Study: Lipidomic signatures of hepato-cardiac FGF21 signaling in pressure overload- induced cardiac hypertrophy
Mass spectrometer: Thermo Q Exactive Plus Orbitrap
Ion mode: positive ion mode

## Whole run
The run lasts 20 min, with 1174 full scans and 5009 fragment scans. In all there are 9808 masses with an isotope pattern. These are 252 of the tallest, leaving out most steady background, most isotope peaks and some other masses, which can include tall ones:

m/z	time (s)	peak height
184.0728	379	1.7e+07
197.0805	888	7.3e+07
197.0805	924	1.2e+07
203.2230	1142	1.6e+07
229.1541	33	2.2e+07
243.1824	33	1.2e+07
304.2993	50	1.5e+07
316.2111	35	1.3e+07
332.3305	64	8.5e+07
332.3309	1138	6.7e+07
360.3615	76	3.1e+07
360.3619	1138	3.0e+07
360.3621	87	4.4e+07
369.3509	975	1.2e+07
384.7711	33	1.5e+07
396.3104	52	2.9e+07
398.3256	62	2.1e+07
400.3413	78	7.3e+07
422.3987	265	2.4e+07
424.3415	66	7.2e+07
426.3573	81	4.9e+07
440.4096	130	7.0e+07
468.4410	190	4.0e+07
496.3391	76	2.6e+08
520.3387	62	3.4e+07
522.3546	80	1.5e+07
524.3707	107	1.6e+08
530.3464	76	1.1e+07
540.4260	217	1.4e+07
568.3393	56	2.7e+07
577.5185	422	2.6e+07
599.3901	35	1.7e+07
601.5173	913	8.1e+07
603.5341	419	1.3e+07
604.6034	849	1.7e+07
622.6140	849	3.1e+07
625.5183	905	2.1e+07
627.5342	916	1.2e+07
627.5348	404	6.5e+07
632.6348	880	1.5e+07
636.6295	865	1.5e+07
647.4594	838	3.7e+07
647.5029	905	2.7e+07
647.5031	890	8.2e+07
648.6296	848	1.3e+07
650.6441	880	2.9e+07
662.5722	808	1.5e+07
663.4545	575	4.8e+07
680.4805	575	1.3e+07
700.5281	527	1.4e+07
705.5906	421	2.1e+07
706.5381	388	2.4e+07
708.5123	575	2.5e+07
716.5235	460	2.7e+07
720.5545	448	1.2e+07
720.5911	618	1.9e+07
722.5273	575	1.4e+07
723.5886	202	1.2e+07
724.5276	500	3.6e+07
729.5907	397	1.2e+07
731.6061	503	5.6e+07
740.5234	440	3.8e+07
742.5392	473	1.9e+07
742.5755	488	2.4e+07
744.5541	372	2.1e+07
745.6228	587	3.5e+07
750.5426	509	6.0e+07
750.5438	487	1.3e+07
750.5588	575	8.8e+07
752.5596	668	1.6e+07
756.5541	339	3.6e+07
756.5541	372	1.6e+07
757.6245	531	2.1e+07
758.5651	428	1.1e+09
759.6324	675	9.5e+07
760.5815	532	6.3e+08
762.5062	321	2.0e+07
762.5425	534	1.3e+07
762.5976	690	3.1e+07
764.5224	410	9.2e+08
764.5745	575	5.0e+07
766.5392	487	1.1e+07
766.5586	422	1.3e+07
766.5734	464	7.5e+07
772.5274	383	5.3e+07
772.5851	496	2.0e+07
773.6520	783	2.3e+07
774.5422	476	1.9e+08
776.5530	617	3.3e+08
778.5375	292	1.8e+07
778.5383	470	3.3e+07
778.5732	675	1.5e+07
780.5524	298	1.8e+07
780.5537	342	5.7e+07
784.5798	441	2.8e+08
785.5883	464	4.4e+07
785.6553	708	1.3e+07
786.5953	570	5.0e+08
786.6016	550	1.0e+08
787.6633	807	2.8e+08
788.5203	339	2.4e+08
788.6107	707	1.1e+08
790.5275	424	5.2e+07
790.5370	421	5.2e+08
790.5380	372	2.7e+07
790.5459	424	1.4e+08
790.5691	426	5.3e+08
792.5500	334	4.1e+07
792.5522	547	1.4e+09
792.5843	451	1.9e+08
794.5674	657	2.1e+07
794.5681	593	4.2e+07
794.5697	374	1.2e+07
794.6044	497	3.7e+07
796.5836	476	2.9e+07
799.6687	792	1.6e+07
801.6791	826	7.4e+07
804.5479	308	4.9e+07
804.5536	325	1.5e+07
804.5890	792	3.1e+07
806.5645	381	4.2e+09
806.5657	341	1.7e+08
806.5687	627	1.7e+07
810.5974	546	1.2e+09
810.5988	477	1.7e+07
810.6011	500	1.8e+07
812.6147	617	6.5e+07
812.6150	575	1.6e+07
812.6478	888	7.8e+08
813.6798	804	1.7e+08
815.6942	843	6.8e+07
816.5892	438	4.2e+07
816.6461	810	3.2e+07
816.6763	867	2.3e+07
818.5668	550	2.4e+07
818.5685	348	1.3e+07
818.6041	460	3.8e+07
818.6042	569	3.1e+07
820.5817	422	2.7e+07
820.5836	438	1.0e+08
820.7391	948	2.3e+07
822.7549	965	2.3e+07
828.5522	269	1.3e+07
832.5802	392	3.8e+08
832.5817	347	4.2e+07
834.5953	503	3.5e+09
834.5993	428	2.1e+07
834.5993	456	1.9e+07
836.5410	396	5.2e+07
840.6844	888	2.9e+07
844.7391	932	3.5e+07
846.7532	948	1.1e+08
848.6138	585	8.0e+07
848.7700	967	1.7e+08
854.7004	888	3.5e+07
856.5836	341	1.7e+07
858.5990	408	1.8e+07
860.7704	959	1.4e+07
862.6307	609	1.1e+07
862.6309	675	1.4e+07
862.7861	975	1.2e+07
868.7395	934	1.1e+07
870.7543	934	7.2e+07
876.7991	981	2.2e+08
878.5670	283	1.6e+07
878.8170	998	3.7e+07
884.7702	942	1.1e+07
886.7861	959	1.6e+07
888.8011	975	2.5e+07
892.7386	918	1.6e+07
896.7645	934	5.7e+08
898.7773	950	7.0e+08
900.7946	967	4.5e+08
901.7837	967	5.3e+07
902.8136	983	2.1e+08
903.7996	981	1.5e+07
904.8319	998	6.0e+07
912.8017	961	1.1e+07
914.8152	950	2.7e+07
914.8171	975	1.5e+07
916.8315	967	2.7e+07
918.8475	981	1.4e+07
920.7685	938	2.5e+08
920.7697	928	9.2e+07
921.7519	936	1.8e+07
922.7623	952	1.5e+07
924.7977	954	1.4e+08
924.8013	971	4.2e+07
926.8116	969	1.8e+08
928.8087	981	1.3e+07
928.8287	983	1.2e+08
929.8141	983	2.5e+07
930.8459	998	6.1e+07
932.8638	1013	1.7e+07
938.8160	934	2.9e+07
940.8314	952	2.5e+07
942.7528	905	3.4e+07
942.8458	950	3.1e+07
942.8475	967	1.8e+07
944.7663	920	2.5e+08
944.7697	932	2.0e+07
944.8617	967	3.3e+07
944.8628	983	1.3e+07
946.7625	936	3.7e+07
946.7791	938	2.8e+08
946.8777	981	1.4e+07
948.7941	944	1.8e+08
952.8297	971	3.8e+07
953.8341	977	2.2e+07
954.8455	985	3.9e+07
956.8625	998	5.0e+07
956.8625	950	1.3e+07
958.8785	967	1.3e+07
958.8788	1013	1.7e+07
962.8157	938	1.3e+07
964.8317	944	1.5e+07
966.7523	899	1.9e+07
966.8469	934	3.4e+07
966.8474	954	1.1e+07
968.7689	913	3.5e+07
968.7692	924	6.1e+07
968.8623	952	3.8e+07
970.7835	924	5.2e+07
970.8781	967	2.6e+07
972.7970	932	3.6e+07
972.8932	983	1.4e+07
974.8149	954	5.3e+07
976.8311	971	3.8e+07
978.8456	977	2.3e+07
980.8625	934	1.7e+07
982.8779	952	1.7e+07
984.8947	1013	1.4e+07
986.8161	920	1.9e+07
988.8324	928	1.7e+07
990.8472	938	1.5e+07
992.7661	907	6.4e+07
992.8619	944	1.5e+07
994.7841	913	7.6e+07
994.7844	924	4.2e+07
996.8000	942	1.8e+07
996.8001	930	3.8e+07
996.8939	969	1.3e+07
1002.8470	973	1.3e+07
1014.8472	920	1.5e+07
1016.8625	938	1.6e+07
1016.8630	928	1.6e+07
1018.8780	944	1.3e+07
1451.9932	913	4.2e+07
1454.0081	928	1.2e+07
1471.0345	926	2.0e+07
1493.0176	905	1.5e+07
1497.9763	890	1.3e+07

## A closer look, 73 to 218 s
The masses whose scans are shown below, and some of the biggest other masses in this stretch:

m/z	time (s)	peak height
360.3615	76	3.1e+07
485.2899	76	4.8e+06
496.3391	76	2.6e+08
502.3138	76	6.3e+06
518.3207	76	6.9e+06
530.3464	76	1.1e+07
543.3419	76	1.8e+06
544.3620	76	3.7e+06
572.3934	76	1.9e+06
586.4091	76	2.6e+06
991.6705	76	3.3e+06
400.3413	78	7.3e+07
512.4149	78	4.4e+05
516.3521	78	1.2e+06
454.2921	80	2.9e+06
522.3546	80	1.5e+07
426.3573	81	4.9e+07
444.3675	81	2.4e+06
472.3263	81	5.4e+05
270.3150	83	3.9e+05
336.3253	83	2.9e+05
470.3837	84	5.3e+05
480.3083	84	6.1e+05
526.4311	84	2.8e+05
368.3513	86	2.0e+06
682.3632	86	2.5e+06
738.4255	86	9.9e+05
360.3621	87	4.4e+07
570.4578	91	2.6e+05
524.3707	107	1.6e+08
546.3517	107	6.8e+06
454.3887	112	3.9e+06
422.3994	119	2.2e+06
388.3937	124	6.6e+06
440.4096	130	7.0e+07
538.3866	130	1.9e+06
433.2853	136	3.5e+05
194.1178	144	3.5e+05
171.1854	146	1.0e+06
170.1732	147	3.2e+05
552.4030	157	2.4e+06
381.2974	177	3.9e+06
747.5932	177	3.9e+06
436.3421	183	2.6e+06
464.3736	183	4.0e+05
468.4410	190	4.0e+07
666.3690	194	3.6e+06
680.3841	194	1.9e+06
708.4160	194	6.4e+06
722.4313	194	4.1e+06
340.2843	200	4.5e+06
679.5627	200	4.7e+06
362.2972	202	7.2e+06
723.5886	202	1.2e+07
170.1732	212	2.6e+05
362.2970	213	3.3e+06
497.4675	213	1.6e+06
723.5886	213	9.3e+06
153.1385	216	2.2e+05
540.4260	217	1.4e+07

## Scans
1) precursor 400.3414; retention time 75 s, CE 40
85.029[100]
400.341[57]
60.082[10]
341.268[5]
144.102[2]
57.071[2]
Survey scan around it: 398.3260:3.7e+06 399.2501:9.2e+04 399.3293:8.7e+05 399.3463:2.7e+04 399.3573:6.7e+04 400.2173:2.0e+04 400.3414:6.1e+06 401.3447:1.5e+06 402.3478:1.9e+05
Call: Ion formula C23H46NO4+; adduct and structure open. Estimated probability 1.00.
Peak formulas, by exact mass:
- 60.082: C3H10N+
- 85.029: C4H5O2+
- 341.268: C20H37O4+ loss of C3H9N
- 400.341: C23H46NO4+ (precursor)

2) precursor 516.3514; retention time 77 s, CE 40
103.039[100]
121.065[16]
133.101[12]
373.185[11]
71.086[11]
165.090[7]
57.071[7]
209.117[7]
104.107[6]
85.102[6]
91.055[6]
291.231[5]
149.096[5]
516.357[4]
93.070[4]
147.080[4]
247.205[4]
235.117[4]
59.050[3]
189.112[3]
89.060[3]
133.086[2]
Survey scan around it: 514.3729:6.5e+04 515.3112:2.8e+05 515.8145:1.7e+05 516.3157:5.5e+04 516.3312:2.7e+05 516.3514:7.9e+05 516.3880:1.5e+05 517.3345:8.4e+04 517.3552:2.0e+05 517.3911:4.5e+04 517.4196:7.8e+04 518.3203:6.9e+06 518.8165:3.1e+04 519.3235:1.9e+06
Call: Likely formula C27H46O8 ([M+NH4]+, ion C27H50NO8+). Estimated probability 0.91.
Possible structures for C27H46O8 [M+NH4]+ (probability):
- CCCCCCCCCc1ccc(OCCOCCOCCOCCOCCOCC(=O)O)cc1 (0.32)
- CCCCCCC(C)(C)c1ccc(OCCOCCOCCOCCOCCOCC(=O)O)cc1 (in silico) (0.06)
- CCC(C)CCC(CC)c1ccc(OCCOCCOCCOCCOCCOCC(=O)O)cc1 (0.04)
- something else (0.58)
Peak formulas, by exact mass:
- 57.071: C4H9+
- 71.086: C5H11+
- 85.102: C6H13+
- 91.055: C7H7+
- 93.070: C7H9+
- 103.039: C4H7O3+
- 121.065: C8H9O+
- 133.101: C10H13+
- 149.096: C10H13O+
- 209.117: C12H17O3+
- 291.231: C19H31O2+
- 373.185: C18H29O8+
- 516.357: C27H50NO8+ (precursor)

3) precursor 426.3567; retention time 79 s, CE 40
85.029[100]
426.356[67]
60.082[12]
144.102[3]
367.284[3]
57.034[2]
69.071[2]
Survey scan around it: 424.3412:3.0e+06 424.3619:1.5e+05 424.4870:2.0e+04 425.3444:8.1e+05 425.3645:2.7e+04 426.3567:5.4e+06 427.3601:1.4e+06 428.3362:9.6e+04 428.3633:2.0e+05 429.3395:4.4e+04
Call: Ion formula C25H48NO4+; adduct and structure open. Estimated probability 1.00.
Peak formulas, by exact mass:
- 60.082: C3H10N+
- 85.029: C4H5O2+
- 426.356: C25H48NO4+ (precursor)

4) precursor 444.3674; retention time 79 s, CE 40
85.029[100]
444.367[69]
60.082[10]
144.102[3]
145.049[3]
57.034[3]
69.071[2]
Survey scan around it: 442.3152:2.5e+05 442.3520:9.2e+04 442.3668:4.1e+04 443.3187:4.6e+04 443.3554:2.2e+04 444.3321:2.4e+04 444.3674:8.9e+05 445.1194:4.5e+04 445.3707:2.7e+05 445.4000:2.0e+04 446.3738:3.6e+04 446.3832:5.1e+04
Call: Level 3: CAR 18:0;O | C25H49NO5 | [M+H]+.
Peak formulas, by exact mass:
- 60.082: C3H10N+
- 85.029: C4H5O2+
- 444.367: C25H50NO5+ (precursor)

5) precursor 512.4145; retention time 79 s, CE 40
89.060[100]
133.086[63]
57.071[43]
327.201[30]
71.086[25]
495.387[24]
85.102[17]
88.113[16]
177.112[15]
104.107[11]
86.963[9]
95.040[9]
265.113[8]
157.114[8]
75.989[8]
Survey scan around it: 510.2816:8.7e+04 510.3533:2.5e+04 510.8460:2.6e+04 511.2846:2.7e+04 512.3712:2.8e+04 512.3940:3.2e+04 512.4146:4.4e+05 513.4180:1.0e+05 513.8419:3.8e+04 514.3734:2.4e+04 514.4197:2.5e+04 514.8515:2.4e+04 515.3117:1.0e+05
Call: Ion formula C26H58NO8+; adduct and structure open. Estimated probability 0.98. Likely class: Organooxygen compounds.
Peak formulas, by exact mass:
- 57.071: C4H9+
- 71.086: C5H11+
- 85.102: C6H13+
- 89.060: C4H9O2+
- 133.086: C6H13O3+
- 177.112: C8H17O4+
- 327.201: C14H31O8+

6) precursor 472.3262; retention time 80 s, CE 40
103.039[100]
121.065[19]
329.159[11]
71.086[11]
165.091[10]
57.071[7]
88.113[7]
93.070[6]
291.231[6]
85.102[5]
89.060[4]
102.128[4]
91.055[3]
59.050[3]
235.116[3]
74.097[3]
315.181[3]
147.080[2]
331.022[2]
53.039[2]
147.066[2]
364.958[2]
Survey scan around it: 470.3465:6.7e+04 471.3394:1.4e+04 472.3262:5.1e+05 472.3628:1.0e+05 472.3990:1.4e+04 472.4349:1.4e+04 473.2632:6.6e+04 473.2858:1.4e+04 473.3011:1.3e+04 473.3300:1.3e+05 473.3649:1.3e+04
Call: Likely formula C25H42O7 ([M+NH4]+, ion C25H46NO7+). Estimated probability 0.98.
Possible structures for C25H42O7 [M+NH4]+ (probability):
- CCCCCCCCCc1ccc(OCCOCCOCCOCCOCC(=O)O)cc1 (0.18)
- CCCCCCC(C)(C)c1ccc(OCCOCCOCCOCCOCC(=O)O)cc1 (in silico) (0.03)
- something else (0.79)
Peak formulas, by exact mass:
- 57.071: C4H9+
- 71.086: C5H11+
- 85.102: C6H13+
- 93.070: C7H9+
- 103.039: C4H7O3+
- 121.065: C8H9O+
- 165.091: C10H13O2+
- 291.231: C19H31O2+
- 329.159: C16H25O7+

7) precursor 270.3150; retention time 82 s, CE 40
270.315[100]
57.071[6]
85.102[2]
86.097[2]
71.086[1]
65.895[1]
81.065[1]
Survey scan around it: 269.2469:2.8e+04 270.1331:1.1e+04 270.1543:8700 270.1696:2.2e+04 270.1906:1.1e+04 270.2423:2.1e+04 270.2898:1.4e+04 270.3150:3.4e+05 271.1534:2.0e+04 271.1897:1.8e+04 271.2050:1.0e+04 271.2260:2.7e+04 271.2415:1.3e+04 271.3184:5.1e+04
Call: Ion formula C18H40N+; adduct and structure open. Estimated probability 1.00.
Peak formulas, by exact mass:
- 57.071: C4H9+
- 71.086: C5H11+
- 85.102: C6H13+
- 86.097: C5H12N+
- 270.315: C18H40N+ (precursor)

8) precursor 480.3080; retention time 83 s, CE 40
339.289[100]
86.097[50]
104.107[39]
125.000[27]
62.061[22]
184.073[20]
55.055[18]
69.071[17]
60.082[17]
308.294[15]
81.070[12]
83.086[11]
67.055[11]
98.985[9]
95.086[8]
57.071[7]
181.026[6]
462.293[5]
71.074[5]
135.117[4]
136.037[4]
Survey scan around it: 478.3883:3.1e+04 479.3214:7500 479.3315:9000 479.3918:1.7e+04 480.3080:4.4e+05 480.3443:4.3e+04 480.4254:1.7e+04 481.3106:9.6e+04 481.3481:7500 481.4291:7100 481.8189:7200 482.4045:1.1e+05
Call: Ion formula C23H47NO7P+; adduct and structure open. Estimated probability 1.00. Likely class: Glycerophospholipids.
Peak formulas, by exact mass:
- 55.055: C4H7+
- 57.071: C4H9+
- 60.082: C3H10N+
- 62.061: C2H8NO+
- 67.055: C5H7+
- 69.071: C5H9+
- 81.070: C6H9+
- 83.086: C6H11+
- 86.097: C5H12N+
- 95.086: C7H11+
- 98.985: H4O4P+
- 104.107: C5H14NO+
- 125.000: C2H6O4P+
- 135.117: C10H15+
- 181.026: C5H10O5P+
- 184.073: C5H15NO4P+
- 308.294: C20H38NO+
- 339.289: C21H39O3+

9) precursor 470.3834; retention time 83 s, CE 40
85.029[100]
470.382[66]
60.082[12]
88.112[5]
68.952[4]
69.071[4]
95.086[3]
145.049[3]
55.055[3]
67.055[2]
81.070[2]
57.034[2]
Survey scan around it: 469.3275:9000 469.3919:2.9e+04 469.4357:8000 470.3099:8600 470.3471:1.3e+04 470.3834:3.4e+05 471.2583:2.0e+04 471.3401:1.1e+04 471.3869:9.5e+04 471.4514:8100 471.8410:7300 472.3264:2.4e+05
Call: acylcarnitine; CAR 20:1;O; C27H51NO5; [M+H]+.
Peak formulas, by exact mass:
- 60.082: C3H10N+
- 85.029: C4H5O2+
- 88.112: C5H14N+
- 470.382: C27H52NO5+ (precursor)

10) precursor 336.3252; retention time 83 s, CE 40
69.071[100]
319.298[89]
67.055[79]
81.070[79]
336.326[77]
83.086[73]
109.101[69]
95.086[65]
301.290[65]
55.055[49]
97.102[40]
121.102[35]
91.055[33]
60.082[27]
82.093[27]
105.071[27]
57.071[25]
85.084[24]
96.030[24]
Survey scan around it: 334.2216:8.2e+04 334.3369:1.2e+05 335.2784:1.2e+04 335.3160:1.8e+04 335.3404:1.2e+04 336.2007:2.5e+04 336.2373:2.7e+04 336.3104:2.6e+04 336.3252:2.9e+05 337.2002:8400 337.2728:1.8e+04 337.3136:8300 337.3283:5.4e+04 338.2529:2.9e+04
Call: Ion formula C22H42NO+; adduct and structure open. Estimated probability 0.99.
Peak formulas, by exact mass:
- 55.055: C4H7+
- 57.071: C4H9+
- 60.082: C3H10N+
- 67.055: C5H7+
- 69.071: C5H9+
- 81.070: C6H9+
- 83.086: C6H11+
- 91.055: C7H7+
- 95.086: C7H11+
- 97.102: C7H13+
- 105.071: C8H9+
- 109.101: C8H13+
- 121.102: C9H13+
- 301.290: C22H37+ loss of H2O + NH3
- 336.326: C22H42NO+ (precursor)

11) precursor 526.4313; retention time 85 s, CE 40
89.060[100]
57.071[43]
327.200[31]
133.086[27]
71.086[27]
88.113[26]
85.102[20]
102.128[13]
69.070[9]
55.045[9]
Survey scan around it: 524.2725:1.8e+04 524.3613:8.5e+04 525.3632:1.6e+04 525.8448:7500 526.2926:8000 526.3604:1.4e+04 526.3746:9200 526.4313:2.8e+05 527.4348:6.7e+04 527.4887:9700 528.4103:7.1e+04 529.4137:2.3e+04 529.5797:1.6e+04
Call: Ion formula C27H60NO8+; adduct and structure open. Estimated probability 1.00.
Peak formulas, by exact mass:
- 57.071: C4H9+
- 69.070: C5H9+
- 71.086: C5H11+
- 85.102: C6H13+
- 327.200: C14H31O8+

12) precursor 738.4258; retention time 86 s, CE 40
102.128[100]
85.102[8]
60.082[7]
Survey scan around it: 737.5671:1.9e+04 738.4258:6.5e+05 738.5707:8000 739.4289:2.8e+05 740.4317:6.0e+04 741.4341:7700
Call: By mass alone: 102.128 C6H16N+, 85.102 C6H13+, 60.082 C3H10N+. Tentative formulas, best first: C35H64NO15+ 0.42. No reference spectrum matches.

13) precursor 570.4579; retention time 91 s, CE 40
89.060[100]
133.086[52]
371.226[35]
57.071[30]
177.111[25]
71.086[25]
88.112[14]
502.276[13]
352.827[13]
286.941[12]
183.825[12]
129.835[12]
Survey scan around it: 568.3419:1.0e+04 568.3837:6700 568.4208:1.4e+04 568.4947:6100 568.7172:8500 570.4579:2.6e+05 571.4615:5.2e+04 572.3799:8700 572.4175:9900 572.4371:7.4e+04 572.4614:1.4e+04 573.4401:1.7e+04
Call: Likely formula C29H60O9 ([M+NH4]+, ion C29H64NO9+). Estimated probability 0.89.
Possible structures for C29H60O9 [M+NH4]+ (probability):
- CCCCCCCCCCCC(C)OCCOCCOCCOCCOCCOCCOCCOCCO (0.26)
- CCCCCCCCCCCCCOCCOCCOCCOCCOCCOCCOCCOCCO (0.14)
- CCCCCCCCCCC(CC)OCCOCCOCCOCCOCCOCCOCCOCCO (in silico) (0.04)
- CCCCCCC(CCCCCC)OCCOCCOCCOCCOCCOCCOCCOCCO (in silico) (0.03)
- something else (0.53)
Peak formulas, by exact mass:
- 57.071: C4H9+
- 71.086: C5H11+
- 89.060: C4H9O2+
- 133.086: C6H13O3+

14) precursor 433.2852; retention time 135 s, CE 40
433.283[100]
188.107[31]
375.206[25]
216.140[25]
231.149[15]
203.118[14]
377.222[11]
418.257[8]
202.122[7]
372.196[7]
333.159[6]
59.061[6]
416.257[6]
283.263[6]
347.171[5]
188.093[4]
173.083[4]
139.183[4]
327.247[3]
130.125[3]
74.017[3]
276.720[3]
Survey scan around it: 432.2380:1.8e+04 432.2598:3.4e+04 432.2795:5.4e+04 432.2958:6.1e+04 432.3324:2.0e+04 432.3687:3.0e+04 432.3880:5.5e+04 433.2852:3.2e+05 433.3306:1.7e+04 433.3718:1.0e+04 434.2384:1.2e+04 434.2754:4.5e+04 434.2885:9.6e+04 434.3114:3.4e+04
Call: Likely CCOc1ccc2c(c1)C(C)=CC(C)(C)N2c1cc(OCC)cc2c1NC(C)(C)C=C2C (C28H36N2O2, [M+H]+). Estimated probability 0.77. Likely class: Quinolines and derivatives.
Possible structures for C28H36N2O2 [M+H]+ (probability):
- CCOc1ccc2c(c1)C(C)=CC(C)(C)N2c1cc(OCC)cc2c1NC(C)(C)C=C2C (0.77)
- something else (0.23)
Peak formulas, by exact mass:
- 59.061: C2H7N2+
- 188.107: C12H14NO+
- 203.118: C12H15N2O+
- 216.140: C14H18NO+
- 231.149: C14H19N2O+
- 333.159: C21H21N2O2+
- 375.206: C24H27N2O2+ loss of C4H10
- 377.222: C24H29N2O2+ loss of C4H8
- 433.283: C28H37N2O2+ (precursor)

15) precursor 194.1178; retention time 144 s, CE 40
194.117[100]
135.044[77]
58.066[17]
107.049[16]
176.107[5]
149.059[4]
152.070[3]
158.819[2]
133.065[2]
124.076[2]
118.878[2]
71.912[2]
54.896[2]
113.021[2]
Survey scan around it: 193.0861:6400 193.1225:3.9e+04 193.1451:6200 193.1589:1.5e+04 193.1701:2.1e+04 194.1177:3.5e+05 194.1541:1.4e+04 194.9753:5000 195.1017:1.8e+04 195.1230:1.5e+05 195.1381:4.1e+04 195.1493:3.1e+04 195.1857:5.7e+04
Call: Neutral losses: C3H9N to 135.044. By mass alone: 58.066 C3H8N+. Formula: undetermined. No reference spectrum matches.

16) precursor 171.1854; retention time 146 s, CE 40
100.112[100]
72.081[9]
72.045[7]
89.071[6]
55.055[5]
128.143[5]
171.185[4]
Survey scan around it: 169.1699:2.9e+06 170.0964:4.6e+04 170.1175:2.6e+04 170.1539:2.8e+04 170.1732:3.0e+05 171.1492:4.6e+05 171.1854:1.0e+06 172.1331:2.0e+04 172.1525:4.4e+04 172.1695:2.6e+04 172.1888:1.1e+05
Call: Likely formula C10H22N2 ([M+H]+, ion C10H23N2+). Estimated probability 0.89.
Peak formulas, by exact mass:
- 55.055: C4H7+
- 72.081: C4H10N+ loss of C6H13N
- 100.112: C6H14N+ loss of C4H9N
- 128.143: C8H18N+ loss of C2H5N
- 171.185: C10H23N2+ (precursor)

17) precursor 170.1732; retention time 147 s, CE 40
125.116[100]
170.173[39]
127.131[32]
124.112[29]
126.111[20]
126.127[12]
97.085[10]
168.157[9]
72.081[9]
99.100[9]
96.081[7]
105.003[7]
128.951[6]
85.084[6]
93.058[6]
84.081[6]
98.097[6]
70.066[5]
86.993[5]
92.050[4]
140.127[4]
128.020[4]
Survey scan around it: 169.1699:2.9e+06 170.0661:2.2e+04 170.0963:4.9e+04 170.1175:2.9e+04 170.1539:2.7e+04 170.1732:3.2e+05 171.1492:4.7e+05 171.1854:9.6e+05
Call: Ion formula C10H21N2+; adduct and structure open. The selected precursor is its M+1 isotope peak.

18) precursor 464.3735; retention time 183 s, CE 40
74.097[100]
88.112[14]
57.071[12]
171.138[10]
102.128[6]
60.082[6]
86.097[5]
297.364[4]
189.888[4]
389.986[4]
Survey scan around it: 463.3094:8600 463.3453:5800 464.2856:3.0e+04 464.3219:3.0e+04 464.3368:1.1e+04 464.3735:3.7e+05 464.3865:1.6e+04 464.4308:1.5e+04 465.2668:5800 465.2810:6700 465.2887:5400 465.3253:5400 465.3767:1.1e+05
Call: Best ion formula, uncertain: C28H50NO4+. Estimated probability 0.78.
Peak formulas, by exact mass:
- 57.071: C4H9+
- 60.082: C3H10N+
- 74.097: C4H12N+
- 86.097: C5H12N+
- 88.112: C5H14N+
- 102.128: C6H16N+
- 171.138: C10H19O2+

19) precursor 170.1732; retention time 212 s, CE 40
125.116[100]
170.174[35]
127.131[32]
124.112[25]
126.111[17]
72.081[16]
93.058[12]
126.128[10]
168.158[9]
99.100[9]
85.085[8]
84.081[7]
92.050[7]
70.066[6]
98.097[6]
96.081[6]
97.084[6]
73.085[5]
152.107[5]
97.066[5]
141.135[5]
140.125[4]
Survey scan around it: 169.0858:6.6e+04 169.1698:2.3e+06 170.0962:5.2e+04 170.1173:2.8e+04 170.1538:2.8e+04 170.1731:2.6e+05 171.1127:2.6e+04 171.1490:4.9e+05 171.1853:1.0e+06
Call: Ion formula C10H21N2+; adduct and structure open. The selected precursor is its M+1 isotope peak.

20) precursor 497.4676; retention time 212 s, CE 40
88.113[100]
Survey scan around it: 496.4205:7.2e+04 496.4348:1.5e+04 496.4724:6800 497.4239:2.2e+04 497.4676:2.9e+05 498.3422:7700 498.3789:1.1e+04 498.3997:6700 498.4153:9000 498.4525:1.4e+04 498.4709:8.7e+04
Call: By mass alone: 88.113 C5H14N+. Tentative formulas, best first: C30H61N2O3+ 0.86. The first would be C30H60N2O3 as [M+H]+. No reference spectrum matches.

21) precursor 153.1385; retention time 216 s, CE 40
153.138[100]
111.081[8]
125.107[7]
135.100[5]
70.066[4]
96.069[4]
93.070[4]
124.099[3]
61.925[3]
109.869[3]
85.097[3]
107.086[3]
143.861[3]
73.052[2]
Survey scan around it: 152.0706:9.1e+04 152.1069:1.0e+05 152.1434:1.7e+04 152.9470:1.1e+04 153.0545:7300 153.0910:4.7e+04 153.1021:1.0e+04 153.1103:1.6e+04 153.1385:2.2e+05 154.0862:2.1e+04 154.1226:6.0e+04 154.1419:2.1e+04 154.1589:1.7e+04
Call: Best ion formula, uncertain: C9H17N2+.

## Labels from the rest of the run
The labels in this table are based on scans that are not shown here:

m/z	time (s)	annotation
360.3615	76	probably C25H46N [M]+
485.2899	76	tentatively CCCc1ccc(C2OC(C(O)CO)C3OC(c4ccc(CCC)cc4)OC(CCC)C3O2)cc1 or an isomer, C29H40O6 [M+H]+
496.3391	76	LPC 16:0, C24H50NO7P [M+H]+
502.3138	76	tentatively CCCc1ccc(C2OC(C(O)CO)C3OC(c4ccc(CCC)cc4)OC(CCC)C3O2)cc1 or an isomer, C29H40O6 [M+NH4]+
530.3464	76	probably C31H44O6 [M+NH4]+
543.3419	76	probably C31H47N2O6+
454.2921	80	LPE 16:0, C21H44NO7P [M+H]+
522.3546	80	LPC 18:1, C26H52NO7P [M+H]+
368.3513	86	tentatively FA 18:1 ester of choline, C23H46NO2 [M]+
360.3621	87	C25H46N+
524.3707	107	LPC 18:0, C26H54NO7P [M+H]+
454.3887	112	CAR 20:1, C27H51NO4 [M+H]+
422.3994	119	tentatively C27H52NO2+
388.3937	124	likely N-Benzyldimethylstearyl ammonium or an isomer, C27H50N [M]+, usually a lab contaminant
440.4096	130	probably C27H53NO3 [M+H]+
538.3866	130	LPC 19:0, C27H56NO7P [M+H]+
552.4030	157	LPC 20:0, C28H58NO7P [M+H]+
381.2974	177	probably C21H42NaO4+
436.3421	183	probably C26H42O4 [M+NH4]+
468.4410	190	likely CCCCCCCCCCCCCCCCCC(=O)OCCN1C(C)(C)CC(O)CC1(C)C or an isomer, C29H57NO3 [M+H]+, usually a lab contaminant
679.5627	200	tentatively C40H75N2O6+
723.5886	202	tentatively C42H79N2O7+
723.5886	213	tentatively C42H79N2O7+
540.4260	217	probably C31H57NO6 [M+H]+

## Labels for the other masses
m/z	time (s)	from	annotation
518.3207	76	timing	probably [M+Na]+ of the molecule that gives 496.3391 (LPC 16:0)
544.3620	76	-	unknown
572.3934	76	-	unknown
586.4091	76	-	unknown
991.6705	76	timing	probably [2M+H]+ of the molecule that gives 496.3391 (LPC 16:0)
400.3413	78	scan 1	C23H46NO4+
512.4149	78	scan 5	C26H58NO8+
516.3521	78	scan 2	probably C27H46O8 [M+NH4]+, in a PEG-type series, so probably a contaminant
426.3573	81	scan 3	C25H48NO4+
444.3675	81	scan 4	CAR 18:0;O, C25H49NO5 [M+H]+
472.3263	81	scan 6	probably C25H42O7 [M+NH4]+
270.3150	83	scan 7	C18H40N+
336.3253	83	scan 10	C22H42NO+
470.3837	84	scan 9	CAR 20:1;O, C27H51NO5 [M+H]+
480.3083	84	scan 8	C23H47NO7P+
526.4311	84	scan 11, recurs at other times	C27H60NO8+ (perhaps background, or a peak's tail)
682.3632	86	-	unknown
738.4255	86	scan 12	unknown
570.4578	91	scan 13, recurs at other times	probably C29H60O9 [M+NH4]+ (perhaps background, or a peak's tail)
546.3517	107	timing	probably [M+Na]+ of the molecule that gives 524.3707 (LPC 18:0)
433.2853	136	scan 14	likely CCOc1ccc2c(c1)C(C)=CC(C)(C)N2c1cc(OCC)cc2c1NC(C)(C)C=C2C, C28H36N2O2 [M+H]+, usually a lab contaminant
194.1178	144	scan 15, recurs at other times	unknown (perhaps background, or a peak's tail)
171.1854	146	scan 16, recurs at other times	probably C10H22N2 [M+H]+ (perhaps background, or a peak's tail)
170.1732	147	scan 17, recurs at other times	perhaps an isotope peak of C10H21N2+ (perhaps background, or a peak's tail)
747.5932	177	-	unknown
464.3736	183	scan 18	tentatively C28H50NO4+
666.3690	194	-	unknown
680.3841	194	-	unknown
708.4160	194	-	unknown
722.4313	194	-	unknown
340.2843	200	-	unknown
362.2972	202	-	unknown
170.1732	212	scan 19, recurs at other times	perhaps an isotope peak of C10H21N2+ (perhaps background, or a peak's tail)
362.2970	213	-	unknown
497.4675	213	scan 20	unknown
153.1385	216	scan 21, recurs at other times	tentatively C9H17N2+ (perhaps background, or a peak's tail)

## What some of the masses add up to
- At 76 s, 3 masses probably come from one molecule, LPC 16:0 (C24H50NO7P): 496.3391 [M+H]+, 518.3207 [M+Na]+ and 991.6705 [2M+H]+.
- At 107 s, 2 masses probably come from one molecule, LPC 18:0 (C26H54NO7P): 524.3707 [M+H]+ and 546.3517 [M+Na]+.